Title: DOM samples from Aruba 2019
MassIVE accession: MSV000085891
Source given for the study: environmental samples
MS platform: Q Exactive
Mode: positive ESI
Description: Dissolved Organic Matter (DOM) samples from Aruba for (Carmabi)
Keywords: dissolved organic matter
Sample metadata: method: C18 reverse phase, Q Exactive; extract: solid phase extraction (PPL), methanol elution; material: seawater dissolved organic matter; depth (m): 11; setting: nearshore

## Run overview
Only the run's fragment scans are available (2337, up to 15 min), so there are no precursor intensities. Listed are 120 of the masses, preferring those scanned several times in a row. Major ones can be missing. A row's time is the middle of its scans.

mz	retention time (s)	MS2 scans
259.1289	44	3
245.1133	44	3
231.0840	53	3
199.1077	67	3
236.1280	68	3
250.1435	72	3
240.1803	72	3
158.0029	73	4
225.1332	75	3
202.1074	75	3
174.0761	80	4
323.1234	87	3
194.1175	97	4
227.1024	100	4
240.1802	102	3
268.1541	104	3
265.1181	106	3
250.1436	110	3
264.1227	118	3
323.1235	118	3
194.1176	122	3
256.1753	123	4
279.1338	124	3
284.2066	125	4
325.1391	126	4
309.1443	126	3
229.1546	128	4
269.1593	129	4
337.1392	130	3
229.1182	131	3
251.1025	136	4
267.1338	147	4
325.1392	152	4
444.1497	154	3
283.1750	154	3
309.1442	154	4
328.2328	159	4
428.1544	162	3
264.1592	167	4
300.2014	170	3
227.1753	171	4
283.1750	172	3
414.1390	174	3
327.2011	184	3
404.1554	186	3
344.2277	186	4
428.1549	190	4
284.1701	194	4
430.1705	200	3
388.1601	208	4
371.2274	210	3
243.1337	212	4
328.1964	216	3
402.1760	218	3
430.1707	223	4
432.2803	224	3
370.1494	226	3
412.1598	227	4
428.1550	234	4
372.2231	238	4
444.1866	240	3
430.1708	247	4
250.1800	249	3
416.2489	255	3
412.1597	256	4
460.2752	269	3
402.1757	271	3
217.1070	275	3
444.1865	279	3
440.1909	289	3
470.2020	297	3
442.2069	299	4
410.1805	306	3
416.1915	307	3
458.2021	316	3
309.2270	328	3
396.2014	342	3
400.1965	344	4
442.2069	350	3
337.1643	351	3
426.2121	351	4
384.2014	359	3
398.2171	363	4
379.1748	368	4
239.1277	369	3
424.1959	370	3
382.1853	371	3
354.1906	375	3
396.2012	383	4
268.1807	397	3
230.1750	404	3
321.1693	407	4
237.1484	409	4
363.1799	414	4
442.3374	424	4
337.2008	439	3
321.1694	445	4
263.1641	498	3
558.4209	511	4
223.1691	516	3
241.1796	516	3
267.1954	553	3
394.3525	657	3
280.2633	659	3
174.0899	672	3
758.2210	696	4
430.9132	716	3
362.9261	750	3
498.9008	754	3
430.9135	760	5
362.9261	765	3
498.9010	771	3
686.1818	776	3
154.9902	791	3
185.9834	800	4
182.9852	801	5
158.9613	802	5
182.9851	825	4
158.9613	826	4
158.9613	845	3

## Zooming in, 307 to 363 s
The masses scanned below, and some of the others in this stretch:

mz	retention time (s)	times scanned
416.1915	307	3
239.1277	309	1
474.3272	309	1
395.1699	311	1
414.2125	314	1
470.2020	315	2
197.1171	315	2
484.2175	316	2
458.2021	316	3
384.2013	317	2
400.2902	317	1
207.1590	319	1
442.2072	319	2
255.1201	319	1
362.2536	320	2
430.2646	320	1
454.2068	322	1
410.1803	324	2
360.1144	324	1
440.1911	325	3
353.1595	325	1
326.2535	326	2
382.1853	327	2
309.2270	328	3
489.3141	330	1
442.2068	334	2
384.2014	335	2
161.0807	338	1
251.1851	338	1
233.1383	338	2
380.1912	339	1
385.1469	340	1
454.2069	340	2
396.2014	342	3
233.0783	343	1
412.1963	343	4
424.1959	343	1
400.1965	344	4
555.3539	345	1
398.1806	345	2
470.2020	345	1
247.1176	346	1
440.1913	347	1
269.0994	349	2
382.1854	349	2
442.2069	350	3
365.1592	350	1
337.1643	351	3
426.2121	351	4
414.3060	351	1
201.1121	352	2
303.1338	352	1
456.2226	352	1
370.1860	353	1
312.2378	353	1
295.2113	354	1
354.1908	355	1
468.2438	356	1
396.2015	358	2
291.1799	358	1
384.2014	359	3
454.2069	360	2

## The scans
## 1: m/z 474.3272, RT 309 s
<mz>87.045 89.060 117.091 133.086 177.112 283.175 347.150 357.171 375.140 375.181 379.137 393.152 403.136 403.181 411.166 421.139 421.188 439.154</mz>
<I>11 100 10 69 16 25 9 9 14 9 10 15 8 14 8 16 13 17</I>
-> Ion formula probably C21H48NO10+.
Assigned peaks:
- 87.045 C4H7O2+
- 89.060 C4H9O2+
- 117.091 C6H13O2+
- 133.086 C6H13O3+
- 177.112 C8H17O4+
- 283.175 C12H27O7+

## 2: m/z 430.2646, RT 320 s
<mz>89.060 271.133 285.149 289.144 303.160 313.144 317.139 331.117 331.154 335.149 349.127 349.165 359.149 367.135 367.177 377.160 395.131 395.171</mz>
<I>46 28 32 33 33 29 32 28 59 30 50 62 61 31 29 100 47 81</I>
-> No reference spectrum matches. Formula: undetermined. Fragments with one fitting formula: 89.060 C4H9O2+. Possible markers: 89.060 (polyethylene glycol unit).

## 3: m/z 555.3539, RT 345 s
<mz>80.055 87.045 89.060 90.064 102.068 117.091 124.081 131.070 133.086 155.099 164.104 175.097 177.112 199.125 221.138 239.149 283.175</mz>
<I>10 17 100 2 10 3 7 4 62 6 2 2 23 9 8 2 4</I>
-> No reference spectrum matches. Formula: undetermined. Fragments with one fitting formula: 133.086 C6H13O3+, 89.060 C4H9O2+. Possible markers: 133.086 (polyethylene glycol unit), 89.060 (polyethylene glycol unit).

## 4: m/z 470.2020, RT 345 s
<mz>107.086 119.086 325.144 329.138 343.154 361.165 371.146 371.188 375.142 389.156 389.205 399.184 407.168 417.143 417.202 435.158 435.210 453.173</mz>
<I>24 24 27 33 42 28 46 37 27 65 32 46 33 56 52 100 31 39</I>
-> Likely formula C22H28O10 ([M+NH4]+, ion C22H32NO10+).
Assigned peaks:
- 107.086 C8H11+
- 119.086 C9H11+
- 325.144 C20H21O4+
- 329.138 C19H21O5+
- 343.154 C20H23O5+
- 361.165 C20H25O6+

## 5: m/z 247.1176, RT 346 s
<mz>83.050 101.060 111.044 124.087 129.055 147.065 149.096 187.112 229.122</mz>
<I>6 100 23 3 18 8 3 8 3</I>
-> Ion formula probably C11H19O6+.
Assigned peaks:
- 83.050 C5H7O+
- 101.060 C5H9O2+
- 111.044 C6H7O2+
- 129.055 C6H9O3+
- 147.065 C6H11O4+

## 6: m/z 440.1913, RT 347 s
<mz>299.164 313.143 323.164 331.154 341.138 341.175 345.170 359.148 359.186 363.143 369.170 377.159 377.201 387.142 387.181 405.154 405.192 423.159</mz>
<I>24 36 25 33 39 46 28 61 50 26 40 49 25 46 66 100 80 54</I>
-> Likely formula C21H26O9 ([M+NH4]+, ion C21H30NO9+).
Assigned peaks:
- 299.164 C19H23O3+
- 313.143 C19H21O4+
- 331.154 C19H23O5+
- 341.138 C20H21O5+
- 345.170 C20H25O5+ (loss of CH5NO4)
- 377.159 C20H25O7+ (loss of CH5NO2)
- 405.154 C21H25O8+ (loss of H2O + NH3)

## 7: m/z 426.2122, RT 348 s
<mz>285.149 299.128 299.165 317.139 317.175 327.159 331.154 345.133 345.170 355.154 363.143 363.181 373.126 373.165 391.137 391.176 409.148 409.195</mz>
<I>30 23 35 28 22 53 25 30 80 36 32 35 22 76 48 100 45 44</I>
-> Likely formula C21H28O8 ([M+NH4]+, ion C21H32NO8+).
Assigned peaks:
- 285.149 C18H21O3+
- 299.128 C18H19O4+
- 299.165 C19H23O3+
- 317.139 C18H21O5+
- 317.175 C19H25O4+
- 327.159 C20H23O4+
- 331.154 C19H23O5+
- 345.133 C19H21O6+
- 345.170 C20H25O5+
- 355.154 C21H23O5+
- 363.143 C19H23O7+
- 363.181 C20H27O6+ (loss of CH5NO2)
- 373.165 C21H25O6+ (loss of 2 H2O + NH3)
- 391.176 C21H27O7+ (loss of H2O + NH3)

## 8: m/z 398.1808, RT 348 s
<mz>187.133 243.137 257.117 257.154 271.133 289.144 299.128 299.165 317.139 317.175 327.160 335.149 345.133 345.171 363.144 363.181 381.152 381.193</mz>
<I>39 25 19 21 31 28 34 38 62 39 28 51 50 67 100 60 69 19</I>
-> Likely formula C19H24O8 ([M+NH4]+, ion C19H28NO8+).
Assigned peaks:
- 187.133 C10H19O3+
- 243.137 C16H19O2+
- 257.117 C16H17O3+
- 257.154 C17H21O2+
- 271.133 C17H19O3+
- 289.144 C17H21O4+
- 299.128 C18H19O4+
- 317.139 C18H21O5+
- 335.149 C18H23O6+ (loss of CH5NO2)
- 345.133 C19H21O6+ (loss of 2 H2O + NH3)
- 363.144 C19H23O7+ (loss of H2O + NH3)

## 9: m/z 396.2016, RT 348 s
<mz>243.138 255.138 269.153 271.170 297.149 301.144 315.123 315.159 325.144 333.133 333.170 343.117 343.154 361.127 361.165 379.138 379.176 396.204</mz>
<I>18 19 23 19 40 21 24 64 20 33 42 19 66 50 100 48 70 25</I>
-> Likely formula C20H26O7 ([M+NH4]+, ion C20H30NO7+).
Assigned peaks:
- 243.138 C16H19O2+
- 255.138 C17H19O2+
- 269.153 C18H21O2+
- 271.170 C18H23O2+
- 297.149 C19H21O3+
- 301.144 C18H21O4+
- 315.123 C18H19O5+
- 315.159 C19H23O4+
- 325.144 C20H21O4+
- 333.133 C18H21O6+
- 333.170 C19H25O5+ (loss of CH5NO2)
- 343.154 C20H23O5+ (loss of 2 H2O + NH3)
- 361.165 C20H25O6+ (loss of H2O + NH3)
- 379.176 C20H27O7+ (loss of NH3)
- 396.204 C20H30NO7+ precursor

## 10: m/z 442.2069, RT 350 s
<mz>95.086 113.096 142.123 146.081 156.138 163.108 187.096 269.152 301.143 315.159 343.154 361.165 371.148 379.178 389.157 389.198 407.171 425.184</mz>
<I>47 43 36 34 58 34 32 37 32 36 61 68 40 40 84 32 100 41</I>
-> The ion is C21H32NO9+.
Assigned peaks:
- 95.086 C7H11+
- 113.096 C7H13O+
- 156.138 C9H18NO+
- 187.096 C9H15O4+
- 301.143 C18H21O4+
- 315.159 C19H23O4+
- 343.154 C20H23O5+
- 361.165 C20H25O6+
- 371.148 C21H23O6+
- 407.171 C21H27O8+ (loss of H2O + NH3)

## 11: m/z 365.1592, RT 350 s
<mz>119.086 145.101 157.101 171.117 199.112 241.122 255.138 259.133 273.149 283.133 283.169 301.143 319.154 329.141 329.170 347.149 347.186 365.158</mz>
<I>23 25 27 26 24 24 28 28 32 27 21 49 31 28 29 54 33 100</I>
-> Likely formula C19H24O7 ([M+H]+, ion C19H25O7+).
Assigned peaks:
- 119.086 C9H11+
- 145.101 C11H13+
- 157.101 C12H13+
- 171.117 C13H15+
- 199.112 C14H15O+
- 241.122 C16H17O2+
- 255.138 C17H19O2+
- 259.133 C16H19O3+
- 273.149 C17H21O3+ (loss of C2H4O4)
- 283.133 C18H19O3+
- 301.143 C18H21O4+ (loss of CH2O2 + H2O)
- 319.154 C18H23O5+ (loss of CH2O2)
- 347.149 C19H23O6+ (loss of H2O)
- 365.158 C19H25O7+ precursor

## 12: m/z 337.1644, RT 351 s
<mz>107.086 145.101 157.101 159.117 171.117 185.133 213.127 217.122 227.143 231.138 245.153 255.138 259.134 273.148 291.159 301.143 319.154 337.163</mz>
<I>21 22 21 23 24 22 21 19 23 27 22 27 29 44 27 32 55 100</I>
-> The ion is C18H25O6+.
Assigned peaks:
- 107.086 C8H11+
- 145.101 C11H13+
- 157.101 C12H13+
- 159.117 C12H15+
- 171.117 C13H15+
- 185.133 C14H17+
- 213.127 C15H17O+
- 217.122 C14H17O2+
- 227.143 C16H19O+
- 231.138 C15H19O2+
- 245.153 C16H21O2+ (loss of C2H4O4)
- 255.138 C17H19O2+
- 259.134 C16H19O3+ (loss of C2H6O3)
- 273.148 C17H21O3+ (loss of CH2O2 + H2O)
- 291.159 C17H23O4+ (loss of CH2O2)
- 301.143 C18H21O4+ (loss of 2 H2O)
- 319.154 C18H23O5+ (loss of H2O)
- 337.163 C18H25O6+ precursor

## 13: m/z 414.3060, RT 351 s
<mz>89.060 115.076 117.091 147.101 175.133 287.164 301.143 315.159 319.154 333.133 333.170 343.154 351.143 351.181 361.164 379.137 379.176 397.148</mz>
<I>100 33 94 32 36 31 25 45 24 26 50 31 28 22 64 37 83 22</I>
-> Likely formula C19H40O8 ([M+NH4]+, ion C19H44NO8+). Some main peaks are unassigned, so the spectrum may be mixed.

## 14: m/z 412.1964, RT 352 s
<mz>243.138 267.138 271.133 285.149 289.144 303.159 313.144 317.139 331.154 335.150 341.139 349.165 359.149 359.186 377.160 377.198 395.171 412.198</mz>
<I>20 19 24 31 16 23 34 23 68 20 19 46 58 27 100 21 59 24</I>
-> Likely formula C20H26O8 ([M+NH4]+, ion C20H30NO8+).
Assigned peaks:
- 243.138 C16H19O2+
- 267.138 C18H19O2+
- 271.133 C17H19O3+
- 285.149 C18H21O3+
- 289.144 C17H21O4+
- 303.159 C18H23O4+
- 313.144 C19H21O4+
- 317.139 C18H21O5+
- 331.154 C19H23O5+
- 335.150 C18H23O6+ (loss of C2H7NO2)
- 341.139 C20H21O5+
- 349.165 C19H25O6+ (loss of CH5NO2)
- 359.149 C20H23O6+ (loss of 2 H2O + NH3)
- 377.160 C20H25O7+ (loss of H2O + NH3)
- 395.171 C20H27O8+ (loss of NH3)
- 412.198 C20H30NO8+ precursor

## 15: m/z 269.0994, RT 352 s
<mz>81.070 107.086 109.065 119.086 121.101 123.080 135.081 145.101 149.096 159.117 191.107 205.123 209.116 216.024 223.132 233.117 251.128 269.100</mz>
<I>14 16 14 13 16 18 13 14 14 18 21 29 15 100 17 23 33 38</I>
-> The ion is C11H18NaO6+. Another ion of the same compound would help confirm this.

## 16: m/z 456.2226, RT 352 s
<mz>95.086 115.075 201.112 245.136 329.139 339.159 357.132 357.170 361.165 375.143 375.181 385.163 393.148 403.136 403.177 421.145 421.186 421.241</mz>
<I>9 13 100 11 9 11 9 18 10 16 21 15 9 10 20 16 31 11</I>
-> Likely formula C22H30O9 ([M+NH4]+, ion C22H34NO9+).
Assigned peaks:
- 95.086 C7H11+
- 115.075 C6H11O2+
- 201.112 C10H17O4+
- 329.139 C19H21O5+
- 339.159 C21H23O4+
- 357.170 C21H25O5+
- 361.165 C20H25O6+
- 375.181 C21H27O6+
- 421.186 C22H29O8+ (loss of H2O + NH3)

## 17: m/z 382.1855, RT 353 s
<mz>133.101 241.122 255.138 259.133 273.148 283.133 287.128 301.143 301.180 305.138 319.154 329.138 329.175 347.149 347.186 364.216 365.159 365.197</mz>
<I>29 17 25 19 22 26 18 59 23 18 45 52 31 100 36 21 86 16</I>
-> Comes out with scan 11, and together they fit one molecule, C19H24O7, as [M+H]+ there and [M+NH4]+ here. The ion is then C19H28NO7+.
Assigned peaks:
- 133.101 C10H13+
- 241.122 C16H17O2+
- 255.138 C17H19O2+
- 259.133 C16H19O3+
- 273.148 C17H21O3+
- 283.133 C18H19O3+
- 287.128 C17H19O4+
- 301.143 C18H21O4+
- 305.138 C17H21O5+ (loss of C2H7NO2)
- 319.154 C18H23O5+ (loss of CH5NO2)
- 329.138 C19H21O5+ (loss of 2 H2O + NH3)
- 347.149 C19H23O6+ (loss of H2O + NH3)
- 365.159 C19H25O7+ (loss of NH3)

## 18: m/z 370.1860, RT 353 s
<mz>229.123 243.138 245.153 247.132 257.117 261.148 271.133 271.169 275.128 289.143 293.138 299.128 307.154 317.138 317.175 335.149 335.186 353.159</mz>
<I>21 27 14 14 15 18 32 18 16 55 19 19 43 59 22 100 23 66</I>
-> Likely formula C18H24O7 ([M+NH4]+, ion C18H28NO7+).
Assigned peaks:
- 229.123 C15H17O2+
- 243.138 C16H19O2+
- 245.153 C16H21O2+
- 247.132 C15H19O3+
- 257.117 C16H17O3+
- 261.148 C16H21O3+
- 271.133 C17H19O3+
- 275.128 C16H19O4+
- 289.143 C17H21O4+
- 293.138 C16H21O5+ (loss of C2H7NO2)
- 299.128 C18H19O4+
- 307.154 C17H23O5+ (loss of CH5NO2)
- 317.138 C18H21O5+ (loss of 2 H2O + NH3)
- 335.149 C18H23O6+ (loss of H2O + NH3)
- 353.159 C18H25O7+ (loss of NH3)

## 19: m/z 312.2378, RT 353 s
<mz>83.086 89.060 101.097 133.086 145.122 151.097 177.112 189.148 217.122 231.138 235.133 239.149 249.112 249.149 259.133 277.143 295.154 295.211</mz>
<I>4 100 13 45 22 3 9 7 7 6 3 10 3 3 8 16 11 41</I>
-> [M+NH4]+ of C14H30O6; best candidate, uncertain: 2-[2-[2-[2-(2-butoxyethoxy)ethoxy]ethoxy]ethoxy]ethanol, CCCCOCCOCCOCCOCCOCCO.
Assigned peaks:
- 83.086 C6H11+
- 89.060 C4H9O2+
- 101.097 C6H13O+
- 133.086 C6H13O3+
- 145.122 C8H17O2+
- 239.149 C10H23O6+ (loss of C4H11N)
- 295.211 C14H31O6+ (loss of NH3)
Ranked candidates for C14H30O6 [M+NH4]+:
- 2-[2-[2-[2-(2-butoxyethoxy)ethoxy]ethoxy]ethoxy]ethanol, CCCCOCCOCCOCCOCCOCCO 0.63
- other 0.37

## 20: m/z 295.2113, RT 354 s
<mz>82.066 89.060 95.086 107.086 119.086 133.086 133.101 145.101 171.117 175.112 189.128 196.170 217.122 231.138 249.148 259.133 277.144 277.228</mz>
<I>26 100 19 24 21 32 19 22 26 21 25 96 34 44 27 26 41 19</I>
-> Appears at about the same time as scan 19, and together they fit one molecule, C14H30O6, as [M+NH4]+ there and [M+H]+ here. So this ion is probably C14H31O6+.

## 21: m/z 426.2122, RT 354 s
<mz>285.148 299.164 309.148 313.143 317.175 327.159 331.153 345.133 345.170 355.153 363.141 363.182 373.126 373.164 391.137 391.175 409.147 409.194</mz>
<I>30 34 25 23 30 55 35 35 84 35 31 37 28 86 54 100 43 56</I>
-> The ion is C21H32NO8+.
Assigned peaks:
- 285.148 C18H21O3+
- 299.164 C19H23O3+
- 309.148 C20H21O3+
- 313.143 C19H21O4+
- 317.175 C19H25O4+
- 327.159 C20H23O4+
- 331.153 C19H23O5+
- 345.133 C19H21O6+
- 345.170 C20H25O5+
- 355.153 C21H23O5+
- 373.164 C21H25O6+ (loss of 2 H2O + NH3)
- 391.175 C21H27O7+ (loss of H2O + NH3)

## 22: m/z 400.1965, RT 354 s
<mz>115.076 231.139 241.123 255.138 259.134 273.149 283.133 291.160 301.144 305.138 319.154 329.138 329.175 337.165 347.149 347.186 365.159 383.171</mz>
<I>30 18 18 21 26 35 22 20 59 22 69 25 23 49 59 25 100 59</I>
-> Likely formula C19H26O8 ([M+NH4]+, ion C19H30NO8+).
Assigned peaks:
- 115.076 C6H11O2+
- 231.139 C15H19O2+
- 241.123 C16H17O2+
- 255.138 C17H19O2+
- 259.134 C16H19O3+
- 273.149 C17H21O3+
- 283.133 C18H19O3+
- 291.160 C17H23O4+
- 301.144 C18H21O4+
- 305.138 C17H21O5+
- 319.154 C18H23O5+
- 329.138 C19H21O5+
- 337.165 C18H25O6+ (loss of CH5NO2)
- 347.149 C19H23O6+ (loss of 2 H2O + NH3)
- 365.159 C19H25O7+ (loss of H2O + NH3)
- 383.171 C19H27O8+ (loss of NH3)

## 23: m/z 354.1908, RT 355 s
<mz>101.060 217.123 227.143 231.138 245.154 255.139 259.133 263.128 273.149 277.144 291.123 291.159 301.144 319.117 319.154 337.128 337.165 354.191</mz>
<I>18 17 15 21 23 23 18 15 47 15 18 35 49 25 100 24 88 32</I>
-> Likely formula C18H24O6 ([M+NH4]+, ion C18H28NO6+).
Assigned peaks:
- 101.060 C5H9O2+
- 217.123 C14H17O2+
- 227.143 C16H19O+
- 231.138 C15H19O2+
- 245.154 C16H21O2+
- 255.139 C17H19O2+
- 259.133 C16H19O3+
- 263.128 C15H19O4+ (loss of C3H9NO2)
- 273.149 C17H21O3+
- 277.144 C16H21O4+ (loss of C2H7NO2)
- 291.123 C16H19O5+
- 291.159 C17H23O4+ (loss of CH5NO2)
- 301.144 C18H21O4+ (loss of 2 H2O + NH3)
- 319.154 C18H23O5+ (loss of H2O + NH3)
- 337.165 C18H25O6+ (loss of NH3)
- 354.191 C18H28NO6+ precursor

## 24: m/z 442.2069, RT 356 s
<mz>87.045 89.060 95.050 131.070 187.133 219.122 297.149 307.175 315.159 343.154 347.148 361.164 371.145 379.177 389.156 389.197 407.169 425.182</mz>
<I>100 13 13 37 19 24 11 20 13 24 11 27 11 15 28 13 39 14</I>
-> The ion is C21H32NO9+.
Assigned peaks:
- 87.045 C4H7O2+
- 89.060 C4H9O2+
- 95.050 C6H7O+
- 131.070 C6H11O3+
- 187.133 C10H19O3+
- 297.149 C19H21O3+
- 307.175 C14H27O7+
- 315.159 C19H23O4+
- 343.154 C20H23O5+
- 347.148 C19H23O6+
- 361.164 C20H25O6+

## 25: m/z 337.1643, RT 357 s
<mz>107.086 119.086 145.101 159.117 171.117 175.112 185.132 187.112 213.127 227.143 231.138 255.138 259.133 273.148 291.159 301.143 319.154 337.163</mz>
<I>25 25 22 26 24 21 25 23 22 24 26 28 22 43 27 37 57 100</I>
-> Comes out with scan 23, and the two masses fit one molecule, C18H24O6, as [M+NH4]+ there and [M+H]+ here. So this ion is probably C18H25O6+.
Assigned peaks:
- 107.086 C8H11+
- 119.086 C9H11+
- 145.101 C11H13+
- 159.117 C12H15+
- 171.117 C13H15+
- 175.112 C12H15O+
- 185.132 C14H17+
- 187.112 C13H15O+
- 213.127 C15H17O+
- 227.143 C16H19O+
- 231.138 C15H19O2+
- 255.138 C17H19O2+
- 259.133 C16H19O3+ (loss of C2H6O3)
- 273.148 C17H21O3+ (loss of CH2O2 + H2O)
- 291.159 C17H23O4+ (loss of CH2O2)
- 301.143 C18H21O4+ (loss of 2 H2O)
- 319.154 C18H23O5+ (loss of H2O)
- 337.163 C18H25O6+ precursor

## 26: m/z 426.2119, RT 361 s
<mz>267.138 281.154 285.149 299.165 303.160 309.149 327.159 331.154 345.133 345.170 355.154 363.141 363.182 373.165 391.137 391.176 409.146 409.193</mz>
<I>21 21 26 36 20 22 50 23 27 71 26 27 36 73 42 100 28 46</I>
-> Likely formula C21H28O8 ([M+NH4]+, ion C21H32NO8+).
Assigned peaks:
- 267.138 C18H19O2+
- 281.154 C19H21O2+
- 285.149 C18H21O3+
- 299.165 C19H23O3+
- 303.160 C18H23O4+
- 309.149 C20H21O3+
- 327.159 C20H23O4+
- 331.154 C19H23O5+
- 345.133 C19H21O6+
- 345.170 C20H25O5+
- 355.154 C21H23O5+
- 373.165 C21H25O6+ (loss of 2 H2O + NH3)
- 391.176 C21H27O7+ (loss of H2O + NH3)

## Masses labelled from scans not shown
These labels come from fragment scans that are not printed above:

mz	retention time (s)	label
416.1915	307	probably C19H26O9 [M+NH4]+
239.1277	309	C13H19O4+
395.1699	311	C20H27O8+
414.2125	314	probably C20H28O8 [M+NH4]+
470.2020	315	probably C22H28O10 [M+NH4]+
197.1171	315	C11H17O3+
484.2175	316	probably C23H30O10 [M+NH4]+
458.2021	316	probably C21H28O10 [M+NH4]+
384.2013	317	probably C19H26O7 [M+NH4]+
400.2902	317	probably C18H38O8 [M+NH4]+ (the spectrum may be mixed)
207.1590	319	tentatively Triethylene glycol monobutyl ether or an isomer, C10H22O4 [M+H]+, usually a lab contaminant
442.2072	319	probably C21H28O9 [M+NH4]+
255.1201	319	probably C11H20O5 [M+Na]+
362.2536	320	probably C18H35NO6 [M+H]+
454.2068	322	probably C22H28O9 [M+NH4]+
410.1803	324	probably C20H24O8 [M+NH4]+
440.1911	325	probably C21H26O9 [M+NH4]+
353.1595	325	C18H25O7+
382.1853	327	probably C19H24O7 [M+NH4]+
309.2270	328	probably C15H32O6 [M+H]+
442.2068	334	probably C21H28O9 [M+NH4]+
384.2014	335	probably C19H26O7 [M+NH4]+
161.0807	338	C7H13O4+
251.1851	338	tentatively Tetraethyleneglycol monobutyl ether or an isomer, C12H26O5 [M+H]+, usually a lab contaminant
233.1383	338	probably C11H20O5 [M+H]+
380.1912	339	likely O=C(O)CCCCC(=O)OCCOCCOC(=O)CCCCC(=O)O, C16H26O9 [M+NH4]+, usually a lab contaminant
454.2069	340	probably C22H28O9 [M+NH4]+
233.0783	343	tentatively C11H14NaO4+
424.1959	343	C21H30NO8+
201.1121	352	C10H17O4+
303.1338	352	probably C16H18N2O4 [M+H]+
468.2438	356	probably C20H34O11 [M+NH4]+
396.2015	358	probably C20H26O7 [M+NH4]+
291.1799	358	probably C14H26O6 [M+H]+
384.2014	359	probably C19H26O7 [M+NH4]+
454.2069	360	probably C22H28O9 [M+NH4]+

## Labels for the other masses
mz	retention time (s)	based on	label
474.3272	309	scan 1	tentatively C21H48NO10+
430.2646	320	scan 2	no label
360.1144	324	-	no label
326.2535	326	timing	probably [M+NH4]+ of the molecule that gives 309.2270 (C15H32O6)
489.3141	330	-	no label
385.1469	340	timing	probably [M+Na]+ of the molecule that gives 380.1912 (likely O=C(O)CCCCC(=O)OCCOCCOC(=O)CCCCC(=O)O), usually a lab contaminant
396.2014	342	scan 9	probably C20H26O7 [M+NH4]+
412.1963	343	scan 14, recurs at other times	probably C20H26O8 [M+NH4]+ (perhaps background, or a peak's tail)
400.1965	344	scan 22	probably C19H26O8 [M+NH4]+
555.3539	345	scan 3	no label
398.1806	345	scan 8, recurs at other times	probably C19H24O8 [M+NH4]+ (perhaps background, or a peak's tail)
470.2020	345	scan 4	probably C22H28O10 [M+NH4]+
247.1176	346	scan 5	tentatively C11H19O6+
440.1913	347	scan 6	probably C21H26O9 [M+NH4]+
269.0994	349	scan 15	probably C11H18NaO6+
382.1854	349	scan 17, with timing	probably [M+NH4]+ of the molecule that gives 365.1592 (C19H24O7)
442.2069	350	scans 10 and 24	C21H32NO9+
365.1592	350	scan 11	probably C19H24O7 [M+H]+
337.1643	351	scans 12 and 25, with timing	probably [M+H]+ of the molecule that gives 354.1908 (C18H24O6)
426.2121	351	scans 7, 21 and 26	probably C21H28O8 [M+NH4]+
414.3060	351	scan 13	probably C19H40O8 [M+NH4]+ (the spectrum may be mixed)
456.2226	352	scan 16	probably C22H30O9 [M+NH4]+
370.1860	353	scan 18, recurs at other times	probably C18H24O7 [M+NH4]+ (perhaps background, or a peak's tail)
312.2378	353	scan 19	tentatively 2-[2-[2-[2-(2-butoxyethoxy)ethoxy]ethoxy]ethoxy]ethanol, C14H30O6 [M+NH4]+, usually a lab contaminant
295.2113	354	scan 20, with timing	probably [M+H]+ of the molecule that gives 312.2378 (C14H30O6), usually a lab contaminant
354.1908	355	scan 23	probably C18H24O6 [M+NH4]+

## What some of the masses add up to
- At 328 s, 2 masses probably come from one molecule, C15H32O6: 309.2270 [M+H]+ and 326.2535 [M+NH4]+.
- At 339 s, 2 masses probably come from one molecule, likely O=C(O)CCCCC(=O)OCCOCCOC(=O)CCCCC(=O)O (C16H26O9), usually a lab contaminant: 380.1912 [M+NH4]+ and 385.1469 [M+Na]+.
- At 350 s, 2 masses probably come from one molecule, C19H24O7: 365.1592 [M+H]+ and 382.1854 [M+NH4]+.
- At 353 s, 2 masses probably come from one molecule, tentatively 2-[2-[2-[2-(2-butoxyethoxy)ethoxy]ethoxy]ethoxy]ethanol (C14H30O6), usually a lab contaminant: 312.2378 [M+NH4]+ and 295.2113 [M+H]+.
- At 355 s, 2 masses probably come from one molecule, C18H24O6: 354.1908 [M+NH4]+ and 337.1643 [M+H]+.